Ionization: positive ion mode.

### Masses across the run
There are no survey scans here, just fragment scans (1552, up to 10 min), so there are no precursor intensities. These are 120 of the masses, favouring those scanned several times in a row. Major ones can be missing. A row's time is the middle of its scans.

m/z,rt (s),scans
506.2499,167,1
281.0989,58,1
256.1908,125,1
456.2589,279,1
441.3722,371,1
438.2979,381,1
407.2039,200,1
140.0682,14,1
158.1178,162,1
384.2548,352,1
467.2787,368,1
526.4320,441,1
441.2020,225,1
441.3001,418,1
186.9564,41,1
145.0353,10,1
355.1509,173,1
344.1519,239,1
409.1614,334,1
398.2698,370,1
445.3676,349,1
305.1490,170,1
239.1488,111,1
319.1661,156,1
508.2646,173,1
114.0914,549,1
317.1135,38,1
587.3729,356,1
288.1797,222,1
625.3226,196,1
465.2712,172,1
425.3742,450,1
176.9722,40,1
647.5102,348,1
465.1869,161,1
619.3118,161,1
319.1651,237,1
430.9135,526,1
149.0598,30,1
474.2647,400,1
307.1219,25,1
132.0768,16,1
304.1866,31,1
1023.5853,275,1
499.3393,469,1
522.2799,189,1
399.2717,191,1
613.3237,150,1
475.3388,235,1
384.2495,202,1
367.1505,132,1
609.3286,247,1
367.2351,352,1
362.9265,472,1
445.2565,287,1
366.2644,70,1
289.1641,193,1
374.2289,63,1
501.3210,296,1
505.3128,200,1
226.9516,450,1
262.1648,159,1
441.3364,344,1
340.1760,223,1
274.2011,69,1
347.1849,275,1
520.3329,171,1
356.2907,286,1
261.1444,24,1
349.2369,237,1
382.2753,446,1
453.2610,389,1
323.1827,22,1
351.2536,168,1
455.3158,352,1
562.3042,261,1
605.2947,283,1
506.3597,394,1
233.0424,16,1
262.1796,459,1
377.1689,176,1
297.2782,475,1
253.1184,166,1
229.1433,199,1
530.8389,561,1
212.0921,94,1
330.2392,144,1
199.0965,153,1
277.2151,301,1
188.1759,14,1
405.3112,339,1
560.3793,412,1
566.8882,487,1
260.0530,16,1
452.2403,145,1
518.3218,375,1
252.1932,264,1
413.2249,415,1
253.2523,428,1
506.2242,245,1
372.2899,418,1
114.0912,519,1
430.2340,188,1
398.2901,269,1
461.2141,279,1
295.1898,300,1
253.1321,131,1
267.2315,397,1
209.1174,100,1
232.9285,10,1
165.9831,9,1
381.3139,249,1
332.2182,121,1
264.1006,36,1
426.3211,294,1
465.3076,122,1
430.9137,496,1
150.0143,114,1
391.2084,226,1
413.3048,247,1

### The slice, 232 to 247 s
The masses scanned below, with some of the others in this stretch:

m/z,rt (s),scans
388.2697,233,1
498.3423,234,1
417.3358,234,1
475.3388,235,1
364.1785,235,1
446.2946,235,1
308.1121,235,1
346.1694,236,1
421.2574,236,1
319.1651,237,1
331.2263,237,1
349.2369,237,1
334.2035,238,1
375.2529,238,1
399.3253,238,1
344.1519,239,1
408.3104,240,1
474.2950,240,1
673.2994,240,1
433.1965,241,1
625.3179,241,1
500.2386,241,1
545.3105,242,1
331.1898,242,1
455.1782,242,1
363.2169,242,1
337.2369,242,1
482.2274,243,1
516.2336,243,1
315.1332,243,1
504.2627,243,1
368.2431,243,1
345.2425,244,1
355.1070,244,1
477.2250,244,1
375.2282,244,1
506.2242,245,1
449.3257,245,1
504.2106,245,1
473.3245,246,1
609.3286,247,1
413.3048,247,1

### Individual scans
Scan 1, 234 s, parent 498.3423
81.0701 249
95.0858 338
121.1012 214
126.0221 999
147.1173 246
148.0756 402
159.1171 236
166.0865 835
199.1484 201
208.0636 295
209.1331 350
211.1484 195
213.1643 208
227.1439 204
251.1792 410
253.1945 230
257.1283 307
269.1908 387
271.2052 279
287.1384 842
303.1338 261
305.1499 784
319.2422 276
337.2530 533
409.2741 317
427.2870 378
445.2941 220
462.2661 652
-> Tentative composition C27H48NO7+.
Fragment ions:
  81.0701: C6H9+
  95.0858: C7H11+
  121.1012: C9H13+
  147.1173: C11H15+
  159.1171: C12H15+
  166.0865: C9H12NO2+
  199.1484: C15H19+
  209.1331: C16H17+
  211.1484: C16H19+
  213.1643: C16H21+
  227.1439: C16H19O+
  251.1792: C19H23+
  253.1945: C19H25+
  269.1908: C19H25O+
  271.2052: C19H27O+
  319.2422: C24H31+
  337.2530: C24H33O+
  409.2741: C27H37O3+
  445.2941: C27H41O5+ loss of 2 H2O + NH3

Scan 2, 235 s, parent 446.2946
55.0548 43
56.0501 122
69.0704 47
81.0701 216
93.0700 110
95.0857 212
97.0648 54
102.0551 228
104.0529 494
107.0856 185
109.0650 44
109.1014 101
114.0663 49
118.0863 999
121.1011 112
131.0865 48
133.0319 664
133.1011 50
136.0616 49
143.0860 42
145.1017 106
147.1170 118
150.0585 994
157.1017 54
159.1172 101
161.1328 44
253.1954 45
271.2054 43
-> Likely formula C23H43NO5S ([M+H]+, ion C23H44NO5S+). Class: Carboxylic acids and derivatives.
Fragment ions:
  55.0548: C4H7+
  56.0501: C3H6N+
  69.0704: C5H9+
  81.0701: C6H9+
  93.0700: C7H9+
  95.0857: C7H11+
  97.0648: C6H9O+
  102.0551: C4H8NO2+
  104.0529: C4H10NS+
  107.0856: C8H11+
  109.0650: C7H9O+
  109.1014: C8H13+
  118.0863: C5H12NO2+
  121.1011: C9H13+
  131.0865: C10H11+
  133.0319: C5H9O2S+
  133.1011: C10H13+
  143.0860: C11H11+
  145.1017: C11H13+
  147.1170: C11H15+
  150.0585: C5H12NO2S+
  157.1017: C12H13+
  159.1172: C12H15+
  161.1328: C12H17+

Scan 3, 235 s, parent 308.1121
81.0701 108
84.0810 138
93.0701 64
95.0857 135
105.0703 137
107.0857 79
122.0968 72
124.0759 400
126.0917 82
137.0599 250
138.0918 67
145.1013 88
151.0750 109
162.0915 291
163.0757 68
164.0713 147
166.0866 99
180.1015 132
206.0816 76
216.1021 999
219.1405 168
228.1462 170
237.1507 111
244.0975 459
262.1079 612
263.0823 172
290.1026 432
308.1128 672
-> Precursor ion composition C15H18NO6+; no structure assigned.
Fragment ions:
  81.0701: C6H9+
  84.0810: C5H10N+
  93.0701: C7H9+
  95.0857: C7H11+
  105.0703: C8H9+
  107.0857: C8H11+
  122.0968: C8H12N+ loss of C7H6O6
  124.0759: C7H10NO+ loss of C8H8O5
  126.0917: C7H12NO+ loss of C8H6O5
  137.0599: C8H9O2+ loss of C7H9NO4
  138.0918: C8H12NO+ loss of C7H6O5
  145.1013: C11H13+ loss of C4H5NO6
  151.0750: C9H11O2+ loss of C6H7NO4
  162.0915: C10H12NO+ loss of C5H6O5
  163.0757: C10H11O2+ loss of C5H7NO4
  164.0713: C9H10NO2+ loss of C6H8O4
  166.0866: C9H12NO2+ loss of C6H6O4
  180.1015: C10H14NO2+ loss of C5H4O4
  206.0816: C11H12NO3+ loss of C4H6O3
  216.1021: C13H14NO2+ loss of C2H4O4
  244.0975: C14H14NO3+ loss of CH2O2 + H2O
  262.1079: C14H16NO4+ loss of CH2O2
  290.1026: C15H16NO5+ loss of H2O
  308.1128: C15H18NO6+ precursor

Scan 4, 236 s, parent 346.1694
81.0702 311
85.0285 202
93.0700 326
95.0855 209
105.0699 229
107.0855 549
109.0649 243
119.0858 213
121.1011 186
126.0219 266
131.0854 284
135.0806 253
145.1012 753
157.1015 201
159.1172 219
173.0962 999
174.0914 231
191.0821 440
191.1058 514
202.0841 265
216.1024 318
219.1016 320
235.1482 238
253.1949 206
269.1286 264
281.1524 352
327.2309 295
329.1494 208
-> By mass alone: 159.1172 C12H15+, 157.1015 C12H13+, 145.1012 C11H13+, 135.0806 C9H11O+, 131.0854 C10H11+, 121.1011 C9H13+, 119.0858 C9H11+, 109.0649 C7H9O+, 107.0855 C8H11+, 105.0699 C8H9+, 95.0855 C7H11+, 93.0700 C7H9+, 85.0285 C4H5O2+, 81.0702 C6H9+.

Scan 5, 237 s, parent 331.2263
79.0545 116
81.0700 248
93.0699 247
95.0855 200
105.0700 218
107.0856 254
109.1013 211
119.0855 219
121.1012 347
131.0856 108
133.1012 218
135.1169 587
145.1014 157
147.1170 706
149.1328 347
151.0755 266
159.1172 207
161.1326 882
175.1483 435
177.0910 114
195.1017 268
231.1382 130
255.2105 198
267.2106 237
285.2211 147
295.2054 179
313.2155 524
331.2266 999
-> Level 3: related to the [M+H-H2O]+ ion of a known compound, CC(CC(=O)O)C1CCC2C3CC(O)C4CC(O)CCC4(C)C3CCC12C, with -C2H6 (-30.0470 Da). Ion formula C21H31O3+. The scaffold is a hypothesis.
Fragment ions:
  79.0545: C6H7+
  95.0855: C7H11+
  105.0700: C8H9+
  107.0856: C8H11+
  109.1013: C8H13+
  119.0855: C9H11+
  121.1012: C9H13+
  131.0856: C10H11+
  133.1012: C10H13+ loss of C11H18O3
  135.1169: C10H15+ loss of C11H16O3
  145.1014: C11H13+ loss of C10H18O3
  147.1170: C11H15+ loss of C10H16O3
  149.1328: C11H17+ loss of C10H14O3
  151.0755: C9H11O2+ loss of C12H20O
  159.1172: C12H15+ loss of C9H16O3
  161.1326: C12H17+ loss of C9H14O3
  175.1483: C13H19+ loss of C8H12O3
  177.0910: C11H13O2+ loss of C10H18O
  231.1382: C15H19O2+ loss of C6H12O
  295.2054: C21H27O+ loss of 2 H2O
  313.2155: C21H29O2+ loss of H2O
  331.2266: C21H31O3+ precursor

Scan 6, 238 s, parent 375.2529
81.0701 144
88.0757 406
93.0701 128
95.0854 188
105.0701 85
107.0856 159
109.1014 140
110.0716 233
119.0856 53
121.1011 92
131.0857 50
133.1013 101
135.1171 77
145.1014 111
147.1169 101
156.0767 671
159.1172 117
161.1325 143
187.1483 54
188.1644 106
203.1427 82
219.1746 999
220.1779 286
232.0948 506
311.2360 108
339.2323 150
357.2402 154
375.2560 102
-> Composition C23H35O4+; not identified further.
Fragment ions:
  81.0701: C6H9+
  93.0701: C7H9+
  95.0854: C7H11+
  105.0701: C8H9+
  107.0856: C8H11+
  109.1014: C8H13+
  119.0856: C9H11+
  121.1011: C9H13+
  131.0857: C10H11+
  133.1013: C10H13+
  135.1171: C10H15+
  145.1014: C11H13+
  147.1169: C11H15+
  159.1172: C12H15+
  161.1325: C12H17+
  187.1483: C14H19+ loss of C9H16O4
  203.1427: C14H19O+ loss of C9H16O3
  219.1746: C15H23O+ loss of C8H12O3
  311.2360: C22H31O+ loss of CH2O2 + H2O
  339.2323: C23H31O2+ loss of 2 H2O
  375.2560: C23H35O4+ precursor
Chance of each structure for C23H34O4 [M+H]+:
  Rostafuroxin, CC12CCC(O)CC1CCC1C2CCC2(C)C(O)(c3ccoc3)CCC12O (10%)
  Digitoxigenin, CC12CCC(O)CC1CCC1C2CCC2(C)C(C3=CC(=O)OC3)CCC12O (4%)
  something else (86%)

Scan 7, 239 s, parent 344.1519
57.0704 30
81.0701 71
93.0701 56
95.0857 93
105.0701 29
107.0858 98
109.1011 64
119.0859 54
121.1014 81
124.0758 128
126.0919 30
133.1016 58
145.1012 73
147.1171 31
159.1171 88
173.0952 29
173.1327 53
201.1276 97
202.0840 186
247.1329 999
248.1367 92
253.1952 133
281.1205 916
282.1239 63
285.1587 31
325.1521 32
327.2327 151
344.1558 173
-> Tentative composition C16H26NO5S+. A better scan would help confirm this.
Fragment ions:
  81.0701: C6H9+
  93.0701: C7H9+
  95.0857: C7H11+
  107.0858: C8H11+
  109.1011: C8H13+
  119.0859: C9H11+
  121.1014: C9H13+
  124.0758: C7H10NO+
  133.1016: C10H13+
  145.1012: C11H13+ loss of C5H13NO5S
  159.1171: C12H15+ loss of C4H11NO5S
  173.1327: C13H17+ loss of C3H9NO5S
  201.1276: C14H17O+
  247.1329: C15H19O3+
  281.1205: C15H21O3S+ loss of CH5NO2
  344.1558: C16H26NO5S+ precursor

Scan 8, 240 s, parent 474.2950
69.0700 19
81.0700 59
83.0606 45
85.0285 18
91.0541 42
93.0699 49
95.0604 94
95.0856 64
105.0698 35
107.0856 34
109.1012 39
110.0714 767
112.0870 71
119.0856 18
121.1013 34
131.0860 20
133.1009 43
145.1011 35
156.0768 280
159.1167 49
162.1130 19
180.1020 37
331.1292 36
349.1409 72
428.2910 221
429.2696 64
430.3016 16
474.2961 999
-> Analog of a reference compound (CC12CCC(O)CC1=CCC1C2CCC2(C)C(NC(Cc3cnc[nH]3)C(=O)O)CCC12); mass difference +46.0055, +CH2O2. So [M+H]+ of C26H39N3O5. Treat the relationship as a lead only.
Fragment ions:
  81.0700: C6H9+
  83.0606: C4H7N2+
  91.0541: C7H7+
  93.0699: C7H9+
  95.0604: C5H7N2+
  95.0856: C7H11+
  105.0698: C8H9+
  107.0856: C8H11+
  109.1012: C8H13+
  110.0714: C5H8N3+
  112.0870: C5H10N3+
  119.0856: C9H11+
  121.1013: C9H13+
  131.0860: C10H11+
  133.1009: C10H13+
  145.1011: C11H13+
  156.0768: C6H10N3O2+
  159.1167: C12H15+
  428.2910: C25H38N3O3+ loss of CH2O2
  474.2961: C26H40N3O5+ precursor

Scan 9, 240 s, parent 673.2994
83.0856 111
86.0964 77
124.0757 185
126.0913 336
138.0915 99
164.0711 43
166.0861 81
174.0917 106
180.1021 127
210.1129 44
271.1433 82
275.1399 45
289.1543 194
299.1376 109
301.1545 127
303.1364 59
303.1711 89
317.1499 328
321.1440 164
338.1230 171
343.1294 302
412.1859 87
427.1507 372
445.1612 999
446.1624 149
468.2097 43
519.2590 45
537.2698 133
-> By mass alone: 138.0915 C8H12NO+, 126.0913 C7H12NO+, 124.0757 C7H10NO+, 86.0964 C5H12N+, 83.0856 C6H11+.

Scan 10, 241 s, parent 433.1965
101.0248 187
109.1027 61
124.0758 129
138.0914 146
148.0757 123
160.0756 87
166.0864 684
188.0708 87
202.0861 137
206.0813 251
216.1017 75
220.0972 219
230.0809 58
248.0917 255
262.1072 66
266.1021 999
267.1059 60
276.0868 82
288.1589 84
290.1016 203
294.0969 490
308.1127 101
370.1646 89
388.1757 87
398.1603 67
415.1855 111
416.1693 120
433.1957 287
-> Composition C22H29N2O7+; not identified further.
Fragment ions:
  124.0758: C7H10NO+
  138.0914: C8H12NO+
  148.0757: C9H10NO+
  160.0756: C10H10NO+
  166.0864: C9H12NO2+
  188.0708: C11H10NO2+
  202.0861: C12H12NO2+
  206.0813: C11H12NO3+
  216.1017: C13H14NO2+
  220.0972: C12H14NO3+
  230.0809: C13H12NO3+
  248.0917: C13H14NO4+ loss of C9H15NO3
  262.1072: C14H16NO4+ loss of C8H13NO3
  266.1021: C13H16NO5+ loss of C9H13NO2
  276.0868: C14H14NO5+ loss of C8H15NO2
  288.1589: C17H22NO3+ loss of C5H7NO4
  290.1016: C15H16NO5+ loss of C7H13NO2
  294.0969: C14H16NO6+ loss of C8H13NO
  308.1127: C15H18NO6+ loss of C7H11NO
  370.1646: C21H24NO5+ loss of CH5NO2
  388.1757: C21H26NO6+ loss of CH3NO
  398.1603: C22H24NO6+ loss of H2O + NH3
  415.1855: C22H27N2O6+ loss of H2O
  416.1693: C22H26NO7+ loss of NH3
  433.1957: C22H29N2O7+ precursor

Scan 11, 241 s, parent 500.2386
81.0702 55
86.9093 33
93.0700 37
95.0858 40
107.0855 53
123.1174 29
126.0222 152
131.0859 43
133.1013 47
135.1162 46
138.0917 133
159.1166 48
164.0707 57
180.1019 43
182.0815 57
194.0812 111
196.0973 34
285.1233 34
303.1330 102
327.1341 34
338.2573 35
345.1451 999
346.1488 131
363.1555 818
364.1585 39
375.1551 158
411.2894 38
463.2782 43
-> Tentative composition C26H34N3O7+. This ion alone may not settle the call.
Fragment ions:
  81.0702: C6H9+
  95.0858: C7H11+
  107.0855: C8H11+
  131.0859: C10H11+
  133.1013: C10H13+
  135.1162: C10H15+
  138.0917: C8H12NO+
  159.1166: C12H15+
  164.0707: C9H10NO2+
  180.1019: C10H14NO2+
  182.0815: C9H12NO3+
  194.0812: C10H12NO3+
  303.1330: C16H19N2O4+ loss of C10H15NO3
  345.1451: C18H21N2O5+ loss of C8H13NO2
  363.1555: C18H23N2O6+ loss of C8H11NO
  375.1551: C19H23N2O6+ loss of C7H11NO

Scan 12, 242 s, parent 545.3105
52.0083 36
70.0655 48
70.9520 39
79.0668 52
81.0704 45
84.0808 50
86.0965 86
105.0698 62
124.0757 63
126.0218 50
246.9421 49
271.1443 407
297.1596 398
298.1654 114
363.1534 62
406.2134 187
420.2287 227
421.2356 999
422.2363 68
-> By mass alone: 124.0757 C7H10NO+, 105.0698 C8H9+, 86.0965 C5H12N+.

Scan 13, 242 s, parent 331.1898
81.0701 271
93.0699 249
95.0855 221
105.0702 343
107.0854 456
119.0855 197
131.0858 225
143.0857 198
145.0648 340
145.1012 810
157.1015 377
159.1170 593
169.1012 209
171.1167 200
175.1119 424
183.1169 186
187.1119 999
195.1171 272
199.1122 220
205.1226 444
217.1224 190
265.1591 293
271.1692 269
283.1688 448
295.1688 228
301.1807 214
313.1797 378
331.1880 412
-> Composition C20H27O4+; not identified further.
Fragment ions:
  81.0701: C6H9+
  93.0699: C7H9+
  95.0855: C7H11+
  105.0702: C8H9+
  107.0854: C8H11+
  119.0855: C9H11+
  131.0858: C10H11+
  143.0857: C11H11+ loss of C9H16O4
  145.0648: C10H9O+ loss of C10H18O3
  145.1012: C11H13+ loss of C9H14O4
  157.1015: C12H13+ loss of C8H14O4
  159.1170: C12H15+ loss of C8H12O4
  169.1012: C13H13+ loss of C7H14O4
  171.1167: C13H15+ loss of C7H12O4
  175.1119: C12H15O+ loss of C8H12O3
  183.1169: C14H15+ loss of C6H12O4
  187.1119: C13H15O+ loss of C7H12O3
  195.1171: C15H15+ loss of C5H12O4
  199.1122: C14H15O+ loss of C6H12O3
  205.1226: C13H17O2+ loss of C7H10O2
  217.1224: C14H17O2+ loss of C6H10O2
  265.1591: C19H21O+
  271.1692: C18H23O2+ loss of C2H4O2
  283.1688: C19H23O2+ loss of CH4O2
  295.1688: C20H23O2+ loss of 2 H2O
  301.1807: C19H25O3+ loss of CH2O
  313.1797: C20H25O3+ loss of H2O
  331.1880: C20H27O4+ precursor

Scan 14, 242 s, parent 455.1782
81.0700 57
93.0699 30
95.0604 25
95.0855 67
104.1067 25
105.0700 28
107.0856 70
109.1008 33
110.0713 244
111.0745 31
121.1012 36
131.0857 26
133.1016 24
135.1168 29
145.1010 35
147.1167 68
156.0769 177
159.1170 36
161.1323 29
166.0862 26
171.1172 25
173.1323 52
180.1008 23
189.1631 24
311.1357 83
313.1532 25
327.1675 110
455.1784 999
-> By mass alone: 173.1323 C13H17+, 171.1172 C13H15+, 161.1323 C12H17+, 159.1170 C12H15+, 156.0769 C6H10N3O2+, 147.1167 C11H15+, 145.1010 C11H13+, 135.1168 C10H15+, 133.1016 C10H13+, 131.0857 C10H11+, 121.1012 C9H13+, 110.0713 C5H8N3+, 109.1008 C8H13+, 107.0856 C8H11+, 105.0700 C8H9+, 104.1067 C5H14NO+, 95.0855 C7H11+, 95.0604 C5H7N2+, 93.0699 C7H9+, 81.0700 C6H9+.

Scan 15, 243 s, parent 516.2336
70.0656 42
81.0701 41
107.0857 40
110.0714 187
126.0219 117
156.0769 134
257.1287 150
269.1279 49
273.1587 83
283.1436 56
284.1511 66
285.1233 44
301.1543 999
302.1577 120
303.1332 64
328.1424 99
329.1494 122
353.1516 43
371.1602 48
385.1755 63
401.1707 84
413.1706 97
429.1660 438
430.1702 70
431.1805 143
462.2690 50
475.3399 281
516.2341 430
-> By mass alone: 156.0769 C6H10N3O2+, 110.0714 C5H8N3+.

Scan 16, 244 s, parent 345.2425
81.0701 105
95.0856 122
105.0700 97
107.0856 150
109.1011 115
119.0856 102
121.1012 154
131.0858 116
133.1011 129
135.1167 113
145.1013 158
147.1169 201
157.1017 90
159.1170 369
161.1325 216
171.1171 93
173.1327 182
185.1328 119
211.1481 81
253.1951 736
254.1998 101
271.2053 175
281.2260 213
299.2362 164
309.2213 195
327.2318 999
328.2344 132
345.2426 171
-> Composition C22H33O3+; not identified further.
Fragment ions:
  81.0701: C6H9+
  95.0856: C7H11+
  105.0700: C8H9+
  107.0856: C8H11+
  109.1011: C8H13+
  119.0856: C9H11+
  121.1012: C9H13+
  131.0858: C10H11+
  133.1011: C10H13+
  135.1167: C10H15+
  145.1013: C11H13+
  147.1169: C11H15+ loss of C11H18O3
  157.1017: C12H13+ loss of C10H20O3
  159.1170: C12H15+ loss of C10H18O3
  161.1325: C12H17+ loss of C10H16O3
  171.1171: C13H15+ loss of C9H18O3
  173.1327: C13H17+ loss of C9H16O3
  185.1328: C14H17+ loss of C8H16O3
  211.1481: C16H19+ loss of C6H14O3
  253.1951: C19H25+ loss of C3H8O3
  271.2053: C19H27O+ loss of C3H6O2
  281.2260: C21H29+ loss of CH2O2 + H2O
  299.2362: C21H31O+ loss of CH2O2
  309.2213: C22H29O+ loss of 2 H2O
  327.2318: C22H31O2+ loss of H2O
  345.2426: C22H33O3+ precursor
Chance of each structure:
  Dinorhyocholic acid, CC(C(=O)O)C1CCC2C3C(O)C(O)C4CC(O)CCC4(C)C3CCC12C as [M+H-2H2O]+ (17%)
  CC1C(=O)OC2CC3C4CCC5CC6OC6CC5(C)C4CCC3(C)C21 as [M+H]+ (9%)
  CC1C(=O)OC2CC3C4CCC5CC(O)C(O)CC5(C)C4CCC3(C)C21 as [M+H-H2O]+ (7%)
  CC(C(=O)O)C1CCC2C3CC(=O)C45CC4CCC5(C)C3CCC12C as [M+H]+ (4%)
  CC1C(=O)OC2CC3C4CCC5CC(=O)CCC5(C)C4CCC3(C)C21 as [M+H]+ (4%)
  something else (59%)

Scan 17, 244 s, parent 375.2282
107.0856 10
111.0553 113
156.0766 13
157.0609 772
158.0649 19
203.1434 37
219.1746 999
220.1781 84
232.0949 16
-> Tentative composition C24H32NaO2+. This ion alone may not settle the call.
Fragment ions:
  219.1746: C15H23O+ loss of C9H9NaO

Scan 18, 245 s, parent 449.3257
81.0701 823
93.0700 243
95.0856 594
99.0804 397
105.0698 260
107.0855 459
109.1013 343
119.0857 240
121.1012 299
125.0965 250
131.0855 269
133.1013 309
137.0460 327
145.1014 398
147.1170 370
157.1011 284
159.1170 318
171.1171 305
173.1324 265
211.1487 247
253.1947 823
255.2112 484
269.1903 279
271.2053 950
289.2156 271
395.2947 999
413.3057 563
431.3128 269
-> Likely formula C27H44O5 ([M+H]+, ion C27H45O5+). Class: Steroids and steroid derivatives.
Fragment ions:
  81.0701: C6H9+
  93.0700: C7H9+
  95.0856: C7H11+
  99.0804: C6H11O+
  105.0698: C8H9+
  107.0855: C8H11+
  109.1013: C8H13+
  119.0857: C9H11+
  121.1012: C9H13+
  125.0965: C8H13O+
  131.0855: C10H11+
  133.1013: C10H13+
  145.1014: C11H13+
  147.1170: C11H15+
  157.1011: C12H13+
  159.1170: C12H15+
  171.1171: C13H15+
  173.1324: C13H17+
  211.1487: C16H19+
  255.2112: C19H27+ loss of C8H18O5
  271.2053: C19H27O+ loss of C8H18O4
  289.2156: C19H29O2+ loss of C8H16O3
  395.2947: C27H39O2+ loss of 3 H2O
  413.3057: C27H41O3+ loss of 2 H2O

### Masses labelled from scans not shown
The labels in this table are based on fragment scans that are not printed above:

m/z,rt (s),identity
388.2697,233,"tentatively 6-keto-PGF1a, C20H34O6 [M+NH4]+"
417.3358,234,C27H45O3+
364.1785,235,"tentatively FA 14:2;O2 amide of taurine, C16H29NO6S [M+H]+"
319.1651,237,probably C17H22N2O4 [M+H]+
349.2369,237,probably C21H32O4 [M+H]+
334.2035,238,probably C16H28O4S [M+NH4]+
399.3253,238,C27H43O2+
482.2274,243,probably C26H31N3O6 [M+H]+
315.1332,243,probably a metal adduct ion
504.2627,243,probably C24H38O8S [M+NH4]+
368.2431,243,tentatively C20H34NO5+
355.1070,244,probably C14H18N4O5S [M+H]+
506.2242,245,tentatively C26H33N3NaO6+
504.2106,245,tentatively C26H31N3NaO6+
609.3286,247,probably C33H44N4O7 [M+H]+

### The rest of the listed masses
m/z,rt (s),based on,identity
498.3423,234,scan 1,tentatively C27H48NO7+
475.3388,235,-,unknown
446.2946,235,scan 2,probably C23H43NO5S [M+H]+
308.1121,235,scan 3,C15H18NO6+
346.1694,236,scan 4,unknown
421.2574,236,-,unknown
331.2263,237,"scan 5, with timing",probably [M+H-H2O]+ of the molecule that gives 349.2369 (C21H32O4)
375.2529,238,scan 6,C23H35O4+
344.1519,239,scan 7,tentatively C16H26NO5S+
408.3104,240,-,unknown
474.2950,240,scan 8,probably C26H39N3O5 [M+H]+
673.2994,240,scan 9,unknown
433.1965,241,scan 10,C22H29N2O7+
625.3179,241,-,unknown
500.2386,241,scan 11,tentatively C26H34N3O7+
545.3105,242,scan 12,unknown
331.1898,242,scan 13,C20H27O4+
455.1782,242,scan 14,unknown
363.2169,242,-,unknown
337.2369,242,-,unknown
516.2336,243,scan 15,unknown
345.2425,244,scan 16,C22H33O3+
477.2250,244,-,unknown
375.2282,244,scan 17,tentatively C24H32NaO2+
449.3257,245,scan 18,probably C27H44O5 [M+H]+
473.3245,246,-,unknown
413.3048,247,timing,probably [M+H-2H2O]+ of the molecule that gives 449.3257 (C27H44O5)

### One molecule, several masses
- At 237 s, 2 masses probably come from one molecule, C21H32O4: 349.2369 [M+H]+ and 331.2263 [M+H-H2O]+.
- At 245 s, 2 masses probably come from one molecule, C27H44O5: 449.3257 [M+H]+ and 413.3048 [M+H-2H2O]+.